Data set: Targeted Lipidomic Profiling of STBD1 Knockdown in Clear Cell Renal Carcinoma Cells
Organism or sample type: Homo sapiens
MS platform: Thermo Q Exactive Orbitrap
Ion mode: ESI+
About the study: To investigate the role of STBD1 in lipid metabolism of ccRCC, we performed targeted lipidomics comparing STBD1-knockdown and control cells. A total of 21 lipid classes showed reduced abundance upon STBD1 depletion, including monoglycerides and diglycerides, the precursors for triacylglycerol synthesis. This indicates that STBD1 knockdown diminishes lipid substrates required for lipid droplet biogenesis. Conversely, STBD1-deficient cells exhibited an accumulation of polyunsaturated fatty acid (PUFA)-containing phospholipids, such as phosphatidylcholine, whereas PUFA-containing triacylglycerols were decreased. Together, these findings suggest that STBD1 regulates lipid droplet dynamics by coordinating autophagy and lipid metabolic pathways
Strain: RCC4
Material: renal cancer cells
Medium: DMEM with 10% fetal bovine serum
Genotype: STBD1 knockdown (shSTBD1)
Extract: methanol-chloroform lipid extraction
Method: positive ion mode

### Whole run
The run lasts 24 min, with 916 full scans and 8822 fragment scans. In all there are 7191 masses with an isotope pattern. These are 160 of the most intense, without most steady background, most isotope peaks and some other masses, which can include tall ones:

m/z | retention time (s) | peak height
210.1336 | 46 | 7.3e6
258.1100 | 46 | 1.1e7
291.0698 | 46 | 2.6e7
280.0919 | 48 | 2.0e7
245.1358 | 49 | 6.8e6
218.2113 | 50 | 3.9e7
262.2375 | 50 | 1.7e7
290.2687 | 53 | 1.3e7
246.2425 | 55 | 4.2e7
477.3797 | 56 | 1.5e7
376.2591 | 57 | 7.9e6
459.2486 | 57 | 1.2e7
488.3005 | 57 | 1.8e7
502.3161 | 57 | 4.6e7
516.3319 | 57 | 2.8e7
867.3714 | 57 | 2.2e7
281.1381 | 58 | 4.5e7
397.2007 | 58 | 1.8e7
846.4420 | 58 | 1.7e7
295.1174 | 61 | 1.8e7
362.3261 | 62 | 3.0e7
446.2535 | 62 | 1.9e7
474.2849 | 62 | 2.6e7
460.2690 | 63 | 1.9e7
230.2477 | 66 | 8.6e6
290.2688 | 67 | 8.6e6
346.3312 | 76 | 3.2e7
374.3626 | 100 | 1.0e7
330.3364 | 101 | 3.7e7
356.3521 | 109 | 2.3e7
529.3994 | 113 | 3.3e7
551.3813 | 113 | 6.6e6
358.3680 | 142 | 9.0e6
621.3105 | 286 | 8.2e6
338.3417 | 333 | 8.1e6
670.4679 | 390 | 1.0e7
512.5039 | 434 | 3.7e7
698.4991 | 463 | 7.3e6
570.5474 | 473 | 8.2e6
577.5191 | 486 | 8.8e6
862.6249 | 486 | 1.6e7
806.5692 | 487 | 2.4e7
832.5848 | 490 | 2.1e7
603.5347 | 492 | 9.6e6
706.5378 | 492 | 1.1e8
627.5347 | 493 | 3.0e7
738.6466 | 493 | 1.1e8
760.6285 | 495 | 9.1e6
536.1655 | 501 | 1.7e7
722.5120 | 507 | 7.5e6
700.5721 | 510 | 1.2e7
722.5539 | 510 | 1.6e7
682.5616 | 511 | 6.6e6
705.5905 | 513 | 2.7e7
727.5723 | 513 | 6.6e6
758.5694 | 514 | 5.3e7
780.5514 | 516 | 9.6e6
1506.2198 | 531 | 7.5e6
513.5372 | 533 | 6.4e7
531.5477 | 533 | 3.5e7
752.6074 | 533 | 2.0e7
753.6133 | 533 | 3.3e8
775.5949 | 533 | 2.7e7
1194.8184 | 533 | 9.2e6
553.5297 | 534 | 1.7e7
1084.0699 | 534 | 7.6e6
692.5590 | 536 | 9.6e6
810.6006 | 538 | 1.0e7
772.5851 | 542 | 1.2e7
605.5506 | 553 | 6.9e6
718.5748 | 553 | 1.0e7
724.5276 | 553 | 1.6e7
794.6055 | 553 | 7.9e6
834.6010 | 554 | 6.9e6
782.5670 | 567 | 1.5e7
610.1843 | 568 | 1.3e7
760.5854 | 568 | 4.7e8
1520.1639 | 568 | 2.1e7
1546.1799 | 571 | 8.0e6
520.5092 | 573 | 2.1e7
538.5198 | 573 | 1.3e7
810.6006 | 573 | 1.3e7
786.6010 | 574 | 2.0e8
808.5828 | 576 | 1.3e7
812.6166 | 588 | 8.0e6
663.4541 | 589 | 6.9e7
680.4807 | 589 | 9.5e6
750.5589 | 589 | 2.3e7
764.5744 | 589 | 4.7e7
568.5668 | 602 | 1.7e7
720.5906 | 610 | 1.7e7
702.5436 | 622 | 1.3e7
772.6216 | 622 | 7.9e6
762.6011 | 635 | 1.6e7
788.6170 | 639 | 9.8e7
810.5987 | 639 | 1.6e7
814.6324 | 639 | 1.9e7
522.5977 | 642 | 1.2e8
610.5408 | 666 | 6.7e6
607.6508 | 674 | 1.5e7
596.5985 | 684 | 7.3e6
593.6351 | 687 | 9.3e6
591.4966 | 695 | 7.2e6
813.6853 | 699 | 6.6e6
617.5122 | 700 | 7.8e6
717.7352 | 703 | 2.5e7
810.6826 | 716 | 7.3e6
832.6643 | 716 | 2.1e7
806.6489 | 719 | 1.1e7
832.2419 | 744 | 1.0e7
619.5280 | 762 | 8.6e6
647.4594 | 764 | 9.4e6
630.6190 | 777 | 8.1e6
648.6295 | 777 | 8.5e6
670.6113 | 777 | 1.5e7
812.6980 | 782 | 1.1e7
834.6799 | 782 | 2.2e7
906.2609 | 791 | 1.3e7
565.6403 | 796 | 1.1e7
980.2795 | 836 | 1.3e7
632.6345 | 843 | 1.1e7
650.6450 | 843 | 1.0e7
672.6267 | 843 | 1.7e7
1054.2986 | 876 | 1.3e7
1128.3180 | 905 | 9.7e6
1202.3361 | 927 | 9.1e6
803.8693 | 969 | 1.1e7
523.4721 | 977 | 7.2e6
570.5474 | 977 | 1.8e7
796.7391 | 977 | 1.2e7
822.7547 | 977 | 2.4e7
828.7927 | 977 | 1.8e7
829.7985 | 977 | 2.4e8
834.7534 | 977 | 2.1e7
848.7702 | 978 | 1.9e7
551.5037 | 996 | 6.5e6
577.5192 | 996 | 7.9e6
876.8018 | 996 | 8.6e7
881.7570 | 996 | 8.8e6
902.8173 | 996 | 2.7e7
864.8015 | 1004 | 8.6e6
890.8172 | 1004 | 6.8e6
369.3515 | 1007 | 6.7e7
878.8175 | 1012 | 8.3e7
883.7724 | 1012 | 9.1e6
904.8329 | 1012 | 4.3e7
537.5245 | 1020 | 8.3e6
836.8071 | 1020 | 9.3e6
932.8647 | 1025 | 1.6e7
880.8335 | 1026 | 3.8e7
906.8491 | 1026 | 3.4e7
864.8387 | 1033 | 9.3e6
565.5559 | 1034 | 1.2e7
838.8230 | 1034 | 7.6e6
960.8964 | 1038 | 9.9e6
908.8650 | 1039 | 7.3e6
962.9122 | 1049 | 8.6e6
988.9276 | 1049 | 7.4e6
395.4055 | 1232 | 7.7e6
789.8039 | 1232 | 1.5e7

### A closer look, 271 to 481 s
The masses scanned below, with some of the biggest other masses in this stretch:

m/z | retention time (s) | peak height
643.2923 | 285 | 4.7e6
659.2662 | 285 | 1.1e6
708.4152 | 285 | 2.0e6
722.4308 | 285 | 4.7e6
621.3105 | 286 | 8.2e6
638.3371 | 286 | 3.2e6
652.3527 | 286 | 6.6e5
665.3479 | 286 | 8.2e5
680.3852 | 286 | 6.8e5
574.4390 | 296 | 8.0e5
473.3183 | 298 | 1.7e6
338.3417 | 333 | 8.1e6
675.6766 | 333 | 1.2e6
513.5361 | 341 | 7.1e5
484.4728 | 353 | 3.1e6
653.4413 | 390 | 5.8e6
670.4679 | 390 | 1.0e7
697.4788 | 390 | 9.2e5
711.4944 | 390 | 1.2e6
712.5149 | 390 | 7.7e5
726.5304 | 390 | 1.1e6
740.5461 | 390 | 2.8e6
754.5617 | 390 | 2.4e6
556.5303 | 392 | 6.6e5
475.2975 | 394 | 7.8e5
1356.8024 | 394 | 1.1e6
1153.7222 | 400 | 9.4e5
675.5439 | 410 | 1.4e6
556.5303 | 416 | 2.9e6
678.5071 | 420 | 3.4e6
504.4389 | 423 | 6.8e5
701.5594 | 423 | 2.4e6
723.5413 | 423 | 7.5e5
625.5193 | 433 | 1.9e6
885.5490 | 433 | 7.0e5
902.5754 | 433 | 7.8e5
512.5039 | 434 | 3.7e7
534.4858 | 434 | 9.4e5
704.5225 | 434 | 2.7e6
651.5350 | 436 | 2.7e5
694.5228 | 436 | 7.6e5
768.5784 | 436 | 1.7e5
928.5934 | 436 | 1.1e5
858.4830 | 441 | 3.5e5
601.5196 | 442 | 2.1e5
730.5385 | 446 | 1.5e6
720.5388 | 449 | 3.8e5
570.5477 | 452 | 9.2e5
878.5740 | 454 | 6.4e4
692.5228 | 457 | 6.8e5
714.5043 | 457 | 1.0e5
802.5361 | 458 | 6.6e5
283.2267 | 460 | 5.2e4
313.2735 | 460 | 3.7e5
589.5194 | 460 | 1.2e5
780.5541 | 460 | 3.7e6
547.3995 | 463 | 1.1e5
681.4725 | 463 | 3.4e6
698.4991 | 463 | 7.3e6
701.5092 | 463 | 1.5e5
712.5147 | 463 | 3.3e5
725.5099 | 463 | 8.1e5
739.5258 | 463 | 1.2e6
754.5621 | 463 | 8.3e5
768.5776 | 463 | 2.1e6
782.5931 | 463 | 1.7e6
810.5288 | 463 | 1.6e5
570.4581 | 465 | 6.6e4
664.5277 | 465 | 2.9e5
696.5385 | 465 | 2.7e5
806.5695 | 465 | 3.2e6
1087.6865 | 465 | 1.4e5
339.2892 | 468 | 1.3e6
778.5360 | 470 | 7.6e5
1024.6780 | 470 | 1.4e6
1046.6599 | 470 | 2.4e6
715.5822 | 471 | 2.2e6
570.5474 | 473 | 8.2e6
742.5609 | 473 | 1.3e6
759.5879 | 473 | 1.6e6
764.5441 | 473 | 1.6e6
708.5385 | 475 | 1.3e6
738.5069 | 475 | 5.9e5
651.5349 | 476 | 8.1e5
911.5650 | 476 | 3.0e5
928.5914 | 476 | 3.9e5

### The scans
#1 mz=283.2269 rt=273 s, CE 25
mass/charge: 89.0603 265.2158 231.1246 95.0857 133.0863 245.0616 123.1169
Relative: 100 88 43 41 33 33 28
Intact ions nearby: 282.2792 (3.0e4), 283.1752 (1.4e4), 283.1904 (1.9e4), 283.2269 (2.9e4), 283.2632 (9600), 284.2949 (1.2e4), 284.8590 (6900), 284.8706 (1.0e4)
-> Ion C17H31O3+, likely [M+H]+ of C17H30O3; structure open. The spectrum may be mixed.
Peaks: 95.0857 C7H11+ | 123.1169 C9H15+

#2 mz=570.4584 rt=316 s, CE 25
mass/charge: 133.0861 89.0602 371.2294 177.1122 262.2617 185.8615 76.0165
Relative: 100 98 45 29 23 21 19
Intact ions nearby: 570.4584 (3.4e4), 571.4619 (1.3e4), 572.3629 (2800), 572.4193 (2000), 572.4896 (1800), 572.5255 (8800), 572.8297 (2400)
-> Ion C29H64NO9+, likely [M+NH4]+ of C29H60O9; structure open.
Candidates for C29H60O9 [M+NH4]+, with the chance of each: CCCCCCCCCCCC(C)OCCOCCOCCOCCOCCOCCOCCOCCO, p=0.26 | CCCCCCCCCCCCCOCCOCCOCCOCCOCCOCCOCCOCCO, p=0.14 | CCCCCCCCCCC(CC)OCCOCCOCCOCCOCCOCCOCCOCCO (in silico), p=0.04 | CCCCCCC(CCCCCC)OCCOCCOCCOCCOCCOCCOCCOCCO (in silico), p=0.03 | none of these, p=0.53
Peaks: 89.0602 C4H9O2+ | 133.0861 C6H13O3+ | 177.1122 C8H17O4+ | 371.2294 C16H35O9+

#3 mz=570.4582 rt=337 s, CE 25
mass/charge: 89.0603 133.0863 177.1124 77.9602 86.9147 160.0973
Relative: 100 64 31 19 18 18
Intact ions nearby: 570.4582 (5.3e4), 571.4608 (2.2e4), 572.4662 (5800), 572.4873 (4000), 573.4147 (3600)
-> Ion C29H64NO9+, likely [M+NH4]+ of C29H60O9; structure open.
Candidates for C29H60O9 [M+NH4]+, with the chance of each: CCCCCCCCCCCC(C)OCCOCCOCCOCCOCCOCCOCCOCCO, p=0.26 | CCCCCCCCCCCCCOCCOCCOCCOCCOCCOCCOCCOCCO, p=0.14 | CCCCCCCCCCC(CC)OCCOCCOCCOCCOCCOCCOCCOCCO (in silico), p=0.04 | CCCCCCC(CCCCCC)OCCOCCOCCOCCOCCOCCOCCOCCO (in silico), p=0.03 | none of these, p=0.53
Peaks: 89.0603 C4H9O2+ | 133.0863 C6H13O3+ | 160.0973 C7H14NO3+ | 177.1124 C8H17O4+

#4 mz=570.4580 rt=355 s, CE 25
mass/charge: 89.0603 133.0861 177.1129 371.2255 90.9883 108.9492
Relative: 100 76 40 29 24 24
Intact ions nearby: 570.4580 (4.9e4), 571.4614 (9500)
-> Ion C29H64NO9+, likely [M+NH4]+ of C29H60O9; structure open.
Candidates for C29H60O9 [M+NH4]+, with the chance of each: CCCCCCCCCCCC(C)OCCOCCOCCOCCOCCOCCOCCOCCO, p=0.26 | CCCCCCCCCCCCCOCCOCCOCCOCCOCCOCCOCCOCCO, p=0.14 | CCCCCCCCCCC(CC)OCCOCCOCCOCCOCCOCCOCCOCCO (in silico), p=0.04 | CCCCCCC(CCCCCC)OCCOCCOCCOCCOCCOCCOCCOCCO (in silico), p=0.03 | none of these, p=0.53
Peaks: 89.0603 C4H9O2+ | 133.0861 C6H13O3+ | 177.1129 C8H17O4+

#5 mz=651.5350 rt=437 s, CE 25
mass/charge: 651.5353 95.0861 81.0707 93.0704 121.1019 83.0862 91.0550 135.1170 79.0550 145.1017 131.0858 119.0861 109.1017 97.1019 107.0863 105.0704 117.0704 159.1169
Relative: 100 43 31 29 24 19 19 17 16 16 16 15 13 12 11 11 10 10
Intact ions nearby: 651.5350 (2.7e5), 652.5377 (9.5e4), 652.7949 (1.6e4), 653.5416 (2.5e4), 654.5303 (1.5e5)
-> Ion C43H71O4+, likely [M+H-H2O]+ of C43H72O5; structure open.
Peaks: 79.0550 C6H7+ | 81.0707 C6H9+ | 83.0862 C6H11+ | 91.0550 C7H7+ | 93.0704 C7H9+ | 95.0861 C7H11+ | 97.1019 C7H13+ | 105.0704 C8H9+ | 107.0863 C8H11+ | 109.1017 C8H13+ | 117.0704 C9H9+ | 119.0861 C9H11+ | 121.1019 C9H13+ | 131.0858 C10H11+ | 135.1170 C10H15+ | 145.1017 C11H13+ | 159.1169 C12H15+ | 651.5353 precursor

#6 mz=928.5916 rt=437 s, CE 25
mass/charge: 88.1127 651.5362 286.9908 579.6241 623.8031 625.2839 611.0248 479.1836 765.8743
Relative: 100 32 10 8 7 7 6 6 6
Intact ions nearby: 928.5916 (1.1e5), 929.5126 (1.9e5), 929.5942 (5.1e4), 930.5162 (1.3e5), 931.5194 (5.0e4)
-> Tentative composition C49H87NO13P+.

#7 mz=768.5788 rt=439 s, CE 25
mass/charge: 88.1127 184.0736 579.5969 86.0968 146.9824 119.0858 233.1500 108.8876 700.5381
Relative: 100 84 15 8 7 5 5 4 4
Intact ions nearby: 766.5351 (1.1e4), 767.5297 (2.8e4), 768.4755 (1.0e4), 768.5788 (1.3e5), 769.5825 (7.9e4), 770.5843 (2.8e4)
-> Low-mass fragments fit 119.0858 C9H11+, 88.1127 C5H14N+, 86.0968 C5H12N+.

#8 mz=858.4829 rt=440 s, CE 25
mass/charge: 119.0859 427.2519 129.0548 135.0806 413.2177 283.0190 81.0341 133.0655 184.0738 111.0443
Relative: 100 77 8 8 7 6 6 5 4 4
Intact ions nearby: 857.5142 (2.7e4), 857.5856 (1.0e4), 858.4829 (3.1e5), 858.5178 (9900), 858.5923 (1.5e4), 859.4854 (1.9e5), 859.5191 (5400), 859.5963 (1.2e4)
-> Low-mass fragments fit 119.0859 C9H11+, 81.0341 C5H5O+.

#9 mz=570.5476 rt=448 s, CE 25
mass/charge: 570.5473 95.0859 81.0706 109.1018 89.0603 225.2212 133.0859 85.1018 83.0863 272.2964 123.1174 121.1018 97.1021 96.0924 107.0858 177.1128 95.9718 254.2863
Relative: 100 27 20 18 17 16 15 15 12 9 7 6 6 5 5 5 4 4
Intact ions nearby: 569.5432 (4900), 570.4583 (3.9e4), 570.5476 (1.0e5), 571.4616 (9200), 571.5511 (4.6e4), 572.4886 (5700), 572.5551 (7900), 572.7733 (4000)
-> Low-mass fragments fit 123.1174 C9H15+, 121.1018 C9H13+, 109.1018 C8H13+, 107.0858 C8H11+, 97.1021 C7H13+, 95.0859 C7H11+, 89.0603 C4H9O2+, 85.1018 C6H13+, 83.0863 C6H11+, 81.0706 C6H9+.

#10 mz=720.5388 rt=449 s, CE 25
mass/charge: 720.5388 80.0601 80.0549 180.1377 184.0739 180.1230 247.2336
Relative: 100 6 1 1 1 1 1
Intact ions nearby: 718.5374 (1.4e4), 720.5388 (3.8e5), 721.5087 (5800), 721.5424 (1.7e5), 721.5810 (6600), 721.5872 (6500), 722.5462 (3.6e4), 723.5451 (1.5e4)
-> Lipid HexCer 34:2;O2 (C40H75NO8, [M+Na]+); chains and positions are not fixed. Another ion of the same compound would help confirm this.
Peaks: 180.1230 C7H18NO4+ | 180.1377 C9H19NNaO+ | 720.5388 precursor

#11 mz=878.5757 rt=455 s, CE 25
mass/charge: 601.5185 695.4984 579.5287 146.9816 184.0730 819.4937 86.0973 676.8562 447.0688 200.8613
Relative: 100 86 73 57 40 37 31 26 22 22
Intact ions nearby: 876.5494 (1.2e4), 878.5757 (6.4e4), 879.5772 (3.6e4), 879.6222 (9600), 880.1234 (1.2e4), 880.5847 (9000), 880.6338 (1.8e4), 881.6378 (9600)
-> Tentative composition C45H85NO13P+.

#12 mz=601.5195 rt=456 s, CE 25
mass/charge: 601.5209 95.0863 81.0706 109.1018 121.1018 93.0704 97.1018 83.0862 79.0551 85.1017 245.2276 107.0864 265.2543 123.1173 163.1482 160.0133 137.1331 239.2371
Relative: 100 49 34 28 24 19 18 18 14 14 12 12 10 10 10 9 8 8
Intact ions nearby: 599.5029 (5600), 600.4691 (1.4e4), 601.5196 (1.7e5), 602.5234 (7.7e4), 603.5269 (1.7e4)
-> Composition C39H69O4+; not identified further.
Peaks: 79.0551 C6H7+ | 81.0706 C6H9+ | 83.0862 C6H11+ | 85.1017 C6H13+ | 93.0704 C7H9+ | 95.0863 C7H11+ | 97.1018 C7H13+ | 107.0864 C8H11+ | 109.1018 C8H13+ | 121.1018 C9H13+ | 123.1173 C9H15+ | 137.1331 C10H17+ | 163.1482 C12H19+ | 245.2276 C18H29+ | 265.2543 C18H33O+ | 601.5209 precursor

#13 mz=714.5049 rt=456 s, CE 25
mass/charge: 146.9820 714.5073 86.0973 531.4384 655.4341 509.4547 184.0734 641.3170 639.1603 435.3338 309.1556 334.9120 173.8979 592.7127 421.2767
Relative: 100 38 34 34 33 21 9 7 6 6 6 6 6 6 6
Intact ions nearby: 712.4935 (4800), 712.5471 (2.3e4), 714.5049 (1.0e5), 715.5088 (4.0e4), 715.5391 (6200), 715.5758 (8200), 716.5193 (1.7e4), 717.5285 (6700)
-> Ion C37H74NNaO8P+, likely [M+Na]+ of C37H74NO8P; structure open.
Peaks: 86.0973 C5H12N+ | 146.9820 C2H5NaO4P+ | 509.4547 C30H62NaO4+ | 655.4341 C34H65NaO8P+ (loss of C3H9N) | 714.5073 precursor

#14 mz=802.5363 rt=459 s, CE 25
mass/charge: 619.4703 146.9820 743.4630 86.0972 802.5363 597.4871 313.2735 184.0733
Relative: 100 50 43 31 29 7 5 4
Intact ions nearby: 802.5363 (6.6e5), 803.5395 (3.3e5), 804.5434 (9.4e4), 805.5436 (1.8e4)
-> Ion C44H78NNaO8P+, likely [M+Na]+ of C44H78NO8P; structure open.
Peaks: 86.0972 C5H12N+ | 146.9820 C2H5NaO4P+ | 619.4703 C32H69NaO7P+ | 802.5363 precursor

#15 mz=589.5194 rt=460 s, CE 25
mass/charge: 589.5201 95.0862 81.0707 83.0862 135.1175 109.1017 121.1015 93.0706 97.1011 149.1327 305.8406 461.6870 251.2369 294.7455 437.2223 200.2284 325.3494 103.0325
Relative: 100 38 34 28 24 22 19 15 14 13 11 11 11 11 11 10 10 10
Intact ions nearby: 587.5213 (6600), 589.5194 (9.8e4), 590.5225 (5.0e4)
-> Composition C38H69O4+; not identified further.
Peaks: 81.0707 C6H9+ | 83.0862 C6H11+ | 93.0706 C7H9+ | 95.0862 C7H11+ | 97.1011 C7H13+ | 109.1017 C8H13+ | 121.1015 C9H13+ | 135.1175 C10H15+ | 149.1327 C11H17+ | 325.3494 C22H45O+ | 589.5201 precursor

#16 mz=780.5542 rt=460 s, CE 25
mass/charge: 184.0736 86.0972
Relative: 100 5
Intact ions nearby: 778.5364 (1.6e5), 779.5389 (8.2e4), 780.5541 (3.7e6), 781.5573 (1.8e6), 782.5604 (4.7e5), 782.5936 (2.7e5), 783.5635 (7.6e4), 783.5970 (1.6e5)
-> Elutes with scan 14, and together they fit one molecule, C44H78NO8P, as [M+Na]+ there and [M+H]+ here. So this ion is probably C44H79NO8P+.
Peaks: 86.0972 C5H12N+ | 184.0736 C5H15NO4P+

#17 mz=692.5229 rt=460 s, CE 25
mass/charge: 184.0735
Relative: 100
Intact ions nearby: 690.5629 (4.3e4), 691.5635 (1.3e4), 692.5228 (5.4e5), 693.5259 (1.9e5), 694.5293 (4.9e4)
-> Appears at about the same time as scan 13, and the two masses fit one molecule, C37H74NO8P, as [M+Na]+ there and [M+H]+ here. Lipid PC 29:0 (C37H74NO8P, [M+H]+); chains and positions are not fixed.
Peaks: 184.0735 C5H15NO4P+

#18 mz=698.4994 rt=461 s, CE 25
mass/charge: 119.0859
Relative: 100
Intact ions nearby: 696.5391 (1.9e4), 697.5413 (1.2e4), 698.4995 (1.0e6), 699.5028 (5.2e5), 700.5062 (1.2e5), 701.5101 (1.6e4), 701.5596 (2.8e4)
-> Tentative composition C42H68NO7+.
Peaks: 119.0859 C9H11+

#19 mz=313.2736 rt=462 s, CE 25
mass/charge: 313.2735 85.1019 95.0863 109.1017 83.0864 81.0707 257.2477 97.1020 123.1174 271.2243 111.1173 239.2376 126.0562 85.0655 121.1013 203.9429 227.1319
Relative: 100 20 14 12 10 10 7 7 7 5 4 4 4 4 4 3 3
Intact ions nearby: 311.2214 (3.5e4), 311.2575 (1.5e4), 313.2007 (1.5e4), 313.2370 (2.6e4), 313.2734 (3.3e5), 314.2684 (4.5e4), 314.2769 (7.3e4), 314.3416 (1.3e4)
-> Composition C19H37O3+; not identified further. Possibly formed in the source.
Peaks: 81.0707 C6H9+ | 83.0864 C6H11+ | 85.0655 C5H9O+ | 85.1019 C6H13+ | 95.0863 C7H11+ | 97.1020 C7H13+ | 109.1017 C8H13+ | 111.1173 C8H15+ | 121.1013 C9H13+ | 123.1174 C9H15+ | 239.2376 C16H31O+ (loss of C3H6O2) | 313.2735 precursor

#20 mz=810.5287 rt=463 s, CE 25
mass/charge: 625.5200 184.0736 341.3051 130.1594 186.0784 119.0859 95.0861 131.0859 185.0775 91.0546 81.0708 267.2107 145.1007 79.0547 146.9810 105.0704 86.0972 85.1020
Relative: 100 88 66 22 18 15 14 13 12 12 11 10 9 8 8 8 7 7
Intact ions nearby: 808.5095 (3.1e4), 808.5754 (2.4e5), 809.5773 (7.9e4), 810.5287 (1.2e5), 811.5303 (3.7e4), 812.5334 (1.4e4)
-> Composition C44H77NO10P+; not identified further.

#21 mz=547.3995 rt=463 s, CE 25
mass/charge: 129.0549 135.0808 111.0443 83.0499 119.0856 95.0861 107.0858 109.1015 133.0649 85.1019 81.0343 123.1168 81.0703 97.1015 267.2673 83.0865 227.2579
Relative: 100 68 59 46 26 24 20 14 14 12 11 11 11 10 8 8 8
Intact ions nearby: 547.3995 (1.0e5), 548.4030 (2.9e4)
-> Composition C33H55O6+; not identified further.
Peaks: 81.0343 C5H5O+ | 81.0703 C6H9+ | 83.0499 C5H7O+ | 83.0865 C6H11+ | 85.1019 C6H13+ | 95.0861 C7H11+ | 97.1015 C7H13+ | 107.0858 C8H11+ | 109.1015 C8H13+ | 111.0443 C6H7O2+ | 119.0856 C9H11+ | 123.1168 C9H15+ | 129.0549 C6H9O3+ | 133.0649 C9H9O+ | 135.0808 C9H11O+

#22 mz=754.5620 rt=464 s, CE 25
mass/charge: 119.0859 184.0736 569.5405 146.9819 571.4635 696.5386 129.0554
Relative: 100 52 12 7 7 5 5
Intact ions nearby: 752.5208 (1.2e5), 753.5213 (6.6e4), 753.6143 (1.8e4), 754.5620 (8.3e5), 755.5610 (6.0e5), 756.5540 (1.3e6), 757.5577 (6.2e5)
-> Formula candidates: C46H76NO7+, score 0.64. Top candidate: [M+H]+ of C46H75NO7. Under C46H76NO7+: assigned product ions: 129.0554 C6H9O3+, 119.0859 C9H11+.

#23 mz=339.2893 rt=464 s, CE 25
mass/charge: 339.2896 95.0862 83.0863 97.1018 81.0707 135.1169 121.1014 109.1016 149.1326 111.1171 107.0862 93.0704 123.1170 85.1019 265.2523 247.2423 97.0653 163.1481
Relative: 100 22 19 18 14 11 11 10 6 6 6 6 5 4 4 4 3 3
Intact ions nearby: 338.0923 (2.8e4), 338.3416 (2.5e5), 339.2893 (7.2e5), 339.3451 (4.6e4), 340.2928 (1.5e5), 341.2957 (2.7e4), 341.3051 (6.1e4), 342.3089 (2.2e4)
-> Composition C21H39O3+; not identified further. Class: Glycerolipids. Possibly formed in the source.
Peaks: 81.0707 C6H9+ | 83.0863 C6H11+ | 85.1019 C6H13+ | 93.0704 C7H9+ | 95.0862 C7H11+ | 97.0653 C6H9O+ | 97.1018 C7H13+ | 107.0862 C8H11+ | 109.1016 C8H13+ | 111.1171 C8H15+ | 121.1014 C9H13+ | 123.1170 C9H15+ | 135.1169 C10H15+ | 149.1326 C11H17+ | 163.1481 C12H19+ | 339.2896 precursor

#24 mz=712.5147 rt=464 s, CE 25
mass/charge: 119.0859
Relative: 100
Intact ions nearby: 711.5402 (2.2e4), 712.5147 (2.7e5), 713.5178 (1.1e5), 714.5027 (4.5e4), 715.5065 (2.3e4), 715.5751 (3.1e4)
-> Level 4: C43H69NO7 | [M+H]+.
Peaks: 119.0859 C9H11+

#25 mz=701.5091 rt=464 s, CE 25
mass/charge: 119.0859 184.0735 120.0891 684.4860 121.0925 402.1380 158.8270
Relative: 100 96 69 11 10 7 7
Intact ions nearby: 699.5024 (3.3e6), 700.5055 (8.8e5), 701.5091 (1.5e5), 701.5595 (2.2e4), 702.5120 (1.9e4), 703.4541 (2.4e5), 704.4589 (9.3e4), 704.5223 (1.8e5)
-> Precursor loses NH3 to 684.4860. Low-mass fragments fit 119.0859 C9H11+.

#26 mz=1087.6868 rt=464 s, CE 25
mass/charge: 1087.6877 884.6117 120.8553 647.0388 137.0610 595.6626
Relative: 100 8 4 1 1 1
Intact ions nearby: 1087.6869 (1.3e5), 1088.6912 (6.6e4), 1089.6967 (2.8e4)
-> Tentative composition C54H100N2NaO18+. Another ion of the same compound would help confirm this.
Peaks: 137.0610 C8H9O2+ | 884.6117 C46H87NNaO13+ | 1087.6877 precursor

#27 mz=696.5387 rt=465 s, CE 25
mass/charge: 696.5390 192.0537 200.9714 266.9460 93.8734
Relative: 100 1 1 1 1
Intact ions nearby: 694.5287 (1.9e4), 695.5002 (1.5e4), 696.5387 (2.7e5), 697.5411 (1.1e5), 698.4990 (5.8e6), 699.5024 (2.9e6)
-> Likely inorganic or metal-containing ion.

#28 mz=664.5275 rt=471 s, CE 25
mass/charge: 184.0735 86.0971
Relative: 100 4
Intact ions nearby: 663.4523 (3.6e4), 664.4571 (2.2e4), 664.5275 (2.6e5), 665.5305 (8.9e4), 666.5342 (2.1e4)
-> Lipid: PC O-28:0 (C36H74NO7P, [M+H]+). Only the total of carbons and double bonds is known.
Peaks: 86.0971 C5H12N+ | 184.0735 C5H15NO4P+

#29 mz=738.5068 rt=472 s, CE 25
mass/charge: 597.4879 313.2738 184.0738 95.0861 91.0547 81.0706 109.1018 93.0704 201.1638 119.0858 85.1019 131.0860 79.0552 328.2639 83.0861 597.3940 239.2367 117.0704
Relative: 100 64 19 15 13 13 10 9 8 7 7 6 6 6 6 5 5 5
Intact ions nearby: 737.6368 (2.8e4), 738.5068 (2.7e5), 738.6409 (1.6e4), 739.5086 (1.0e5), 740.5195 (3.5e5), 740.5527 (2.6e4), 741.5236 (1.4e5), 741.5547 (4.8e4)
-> Composition C41H73NO8P+; not identified further.

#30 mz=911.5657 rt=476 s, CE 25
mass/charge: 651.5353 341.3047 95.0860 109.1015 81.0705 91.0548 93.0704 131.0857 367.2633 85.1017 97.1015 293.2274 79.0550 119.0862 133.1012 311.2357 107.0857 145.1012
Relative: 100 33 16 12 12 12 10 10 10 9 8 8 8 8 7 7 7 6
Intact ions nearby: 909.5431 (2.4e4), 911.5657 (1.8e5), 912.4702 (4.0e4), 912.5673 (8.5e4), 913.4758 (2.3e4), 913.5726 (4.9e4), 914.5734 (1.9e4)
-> Probably PI 40:6, C49H83O13P, as [M+H]+.
Peaks: 79.0550 C6H7+ | 81.0705 C6H9+ | 85.1017 C6H13+ | 91.0548 C7H7+ | 93.0704 C7H9+ | 95.0860 C7H11+ | 97.1015 C7H13+ | 107.0857 C8H11+ | 109.1015 C8H13+ | 119.0862 C9H11+ | 131.0857 C10H11+ | 133.1012 C10H13+ | 145.1012 C11H13+ | 293.2274 C22H29+ | 311.2357 C15H36O4P+ | 367.2633 C18H40O5P+ | 651.5353 C36H76O7P+

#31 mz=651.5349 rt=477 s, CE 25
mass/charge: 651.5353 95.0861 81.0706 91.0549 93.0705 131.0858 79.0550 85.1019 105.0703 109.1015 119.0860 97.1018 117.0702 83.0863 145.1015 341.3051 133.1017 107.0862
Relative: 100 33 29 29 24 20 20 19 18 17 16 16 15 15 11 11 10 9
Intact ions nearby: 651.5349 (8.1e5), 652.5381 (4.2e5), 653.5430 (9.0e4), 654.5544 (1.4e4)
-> Ion C43H71O4+, likely [M+H-H2O]+ of C43H72O5; structure open.
Peaks: 79.0550 C6H7+ | 81.0706 C6H9+ | 83.0863 C6H11+ | 85.1019 C6H13+ | 91.0549 C7H7+ | 93.0705 C7H9+ | 95.0861 C7H11+ | 97.1018 C7H13+ | 105.0703 C8H9+ | 107.0862 C8H11+ | 109.1015 C8H13+ | 117.0702 C9H9+ | 119.0860 C9H11+ | 131.0858 C10H11+ | 133.1017 C10H13+ | 145.1015 C11H13+ | 651.5353 precursor

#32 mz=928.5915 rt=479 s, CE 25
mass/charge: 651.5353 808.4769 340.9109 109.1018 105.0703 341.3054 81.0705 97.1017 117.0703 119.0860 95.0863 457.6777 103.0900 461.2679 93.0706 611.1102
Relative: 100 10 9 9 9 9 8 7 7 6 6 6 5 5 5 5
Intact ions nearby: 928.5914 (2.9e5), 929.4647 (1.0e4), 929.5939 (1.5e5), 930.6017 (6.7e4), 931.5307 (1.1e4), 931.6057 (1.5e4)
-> Appears at about the same time as scan 30, and together they fit one molecule, C49H83O13P, as [M+H]+ there and [M+NH4]+ here. Fragments are those of a phosphatidylinositol. Mass fits PI 40:6, C49H83O13P, as [M+NH4]+. Sum composition; the individual chains are not resolved.
Peaks: 81.0705 C6H9+ | 93.0706 C7H9+ | 95.0863 C7H11+ | 97.1017 C7H13+ | 105.0703 C8H9+ | 109.1018 C8H13+ | 117.0703 C9H9+ | 119.0860 C9H11+ | 461.2679 C23H42O7P+ | 651.5353 C36H76O7P+

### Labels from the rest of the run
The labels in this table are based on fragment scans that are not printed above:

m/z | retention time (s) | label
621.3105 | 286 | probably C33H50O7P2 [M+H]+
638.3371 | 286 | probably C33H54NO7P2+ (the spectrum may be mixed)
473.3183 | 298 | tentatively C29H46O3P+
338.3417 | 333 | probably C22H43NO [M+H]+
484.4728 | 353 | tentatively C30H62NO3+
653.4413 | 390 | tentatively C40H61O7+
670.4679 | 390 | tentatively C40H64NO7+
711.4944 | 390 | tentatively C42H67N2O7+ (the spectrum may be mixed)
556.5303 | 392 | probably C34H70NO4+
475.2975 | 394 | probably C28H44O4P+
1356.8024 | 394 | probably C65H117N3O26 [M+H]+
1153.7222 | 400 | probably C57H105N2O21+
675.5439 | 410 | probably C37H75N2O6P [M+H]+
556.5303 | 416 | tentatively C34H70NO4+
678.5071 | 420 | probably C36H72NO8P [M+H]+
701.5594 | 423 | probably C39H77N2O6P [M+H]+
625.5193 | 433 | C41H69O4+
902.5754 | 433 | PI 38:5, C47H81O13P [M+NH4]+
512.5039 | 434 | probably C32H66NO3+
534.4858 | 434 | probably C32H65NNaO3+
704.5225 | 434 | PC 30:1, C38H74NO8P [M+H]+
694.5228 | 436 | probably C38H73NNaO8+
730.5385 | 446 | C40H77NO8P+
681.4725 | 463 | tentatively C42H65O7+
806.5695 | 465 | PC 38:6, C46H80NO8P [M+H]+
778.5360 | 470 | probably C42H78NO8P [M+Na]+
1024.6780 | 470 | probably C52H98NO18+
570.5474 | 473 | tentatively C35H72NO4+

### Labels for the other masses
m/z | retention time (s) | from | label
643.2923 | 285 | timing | probably [M+Na]+ of the molecule that gives 621.3105 (C33H50O7P2)
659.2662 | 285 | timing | probably [M+K]+ of the molecule that gives 621.3105 (C33H50O7P2)
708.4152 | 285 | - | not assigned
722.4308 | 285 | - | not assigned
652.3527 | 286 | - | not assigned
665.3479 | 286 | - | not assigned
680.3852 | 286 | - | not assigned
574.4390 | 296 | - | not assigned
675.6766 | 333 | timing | probably [2M+H]+ of the molecule that gives 338.3417 (C22H43NO)
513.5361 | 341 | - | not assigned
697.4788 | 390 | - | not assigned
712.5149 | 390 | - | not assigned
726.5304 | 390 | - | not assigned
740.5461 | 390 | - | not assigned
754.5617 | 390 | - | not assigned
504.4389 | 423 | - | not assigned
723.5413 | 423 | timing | probably [M+Na]+ of the molecule that gives 701.5594 (C39H77N2O6P)
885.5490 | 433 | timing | probably [M+H]+ of the molecule that gives 902.5754 (PI 38:5)
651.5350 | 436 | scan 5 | probably C43H72O5 [M+H-H2O]+
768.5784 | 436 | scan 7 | not assigned
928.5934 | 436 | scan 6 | tentatively C49H87NO13P+
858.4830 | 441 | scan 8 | not assigned
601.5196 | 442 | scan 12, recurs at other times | C39H69O4+ (perhaps background, or a peak's tail)
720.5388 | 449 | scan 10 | likely HexCer 34:2;O2, C40H75NO8 [M+Na]+
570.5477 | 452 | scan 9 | not assigned
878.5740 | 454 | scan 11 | tentatively C45H85NO13P+
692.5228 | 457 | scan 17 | PC 29:0, C37H74NO8P [M+H]+
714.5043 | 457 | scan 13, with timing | probably [M+Na]+ of the molecule that gives 692.5228 (PC 29:0)
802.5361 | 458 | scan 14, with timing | probably [M+Na]+ of the molecule that gives 780.5541 (C44H78NO8P)
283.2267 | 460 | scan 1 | probably C17H30O3 [M+H]+ (the spectrum may be mixed)
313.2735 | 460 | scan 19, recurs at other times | C19H37O3+ (perhaps background, or a peak's tail)
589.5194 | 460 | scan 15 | C38H69O4+
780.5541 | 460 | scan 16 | probably C44H78NO8P [M+H]+
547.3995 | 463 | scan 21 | C33H55O6+
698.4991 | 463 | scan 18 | tentatively C42H68NO7+
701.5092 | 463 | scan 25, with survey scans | probably an isotope peak of 698.4991
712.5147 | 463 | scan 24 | probably C43H69NO7 [M+H]+
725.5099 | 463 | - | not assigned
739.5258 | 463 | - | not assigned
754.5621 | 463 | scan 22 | not assigned
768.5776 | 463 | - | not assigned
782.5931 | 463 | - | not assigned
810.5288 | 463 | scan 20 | probably C44H77NO10P+
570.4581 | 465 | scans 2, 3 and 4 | probably C29H60O9 [M+NH4]+
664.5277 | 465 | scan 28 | PC O-28:0, C36H74NO7P [M+H]+
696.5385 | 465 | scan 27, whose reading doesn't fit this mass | not assigned
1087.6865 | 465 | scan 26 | tentatively C54H100N2NaO18+
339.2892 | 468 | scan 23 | C21H39O3+
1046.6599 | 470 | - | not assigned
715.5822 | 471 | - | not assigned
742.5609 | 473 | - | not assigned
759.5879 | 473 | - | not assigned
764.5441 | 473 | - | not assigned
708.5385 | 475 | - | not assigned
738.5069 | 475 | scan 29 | probably C41H73NO8P+
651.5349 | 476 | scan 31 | probably C43H72O5 [M+H-H2O]+
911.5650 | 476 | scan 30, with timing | probably [M+H]+ of the molecule that gives 928.5914 (PI 40:6)
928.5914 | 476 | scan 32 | PI 40:6, C49H83O13P [M+NH4]+

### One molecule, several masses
- At 286 s, 3 masses probably come from one molecule, C33H50O7P2: 621.3105 [M+H]+, 643.2923 [M+Na]+ and 659.2662 [M+K]+.
- At 333 s, 2 masses probably come from one molecule, C22H43NO: 338.3417 [M+H]+ and 675.6766 [2M+H]+.
- At 423 s, 2 masses probably come from one molecule, C39H77N2O6P: 701.5594 [M+H]+ and 723.5413 [M+Na]+.
- At 433 s, 2 masses probably come from one molecule, PI 38:5 (C47H81O13P): 902.5754 [M+NH4]+ and 885.5490 [M+H]+.
- At 457 s, 2 masses probably come from one molecule, PC 29:0 (C37H74NO8P): 692.5228 [M+H]+ and 714.5043 [M+Na]+.
- At 460 s, 2 masses probably come from one molecule, C44H78NO8P: 780.5541 [M+H]+ and 802.5361 [M+Na]+.
- At 476 s, 2 masses probably come from one molecule, PI 40:6 (C49H83O13P): 928.5914 [M+NH4]+ and 911.5650 [M+H]+.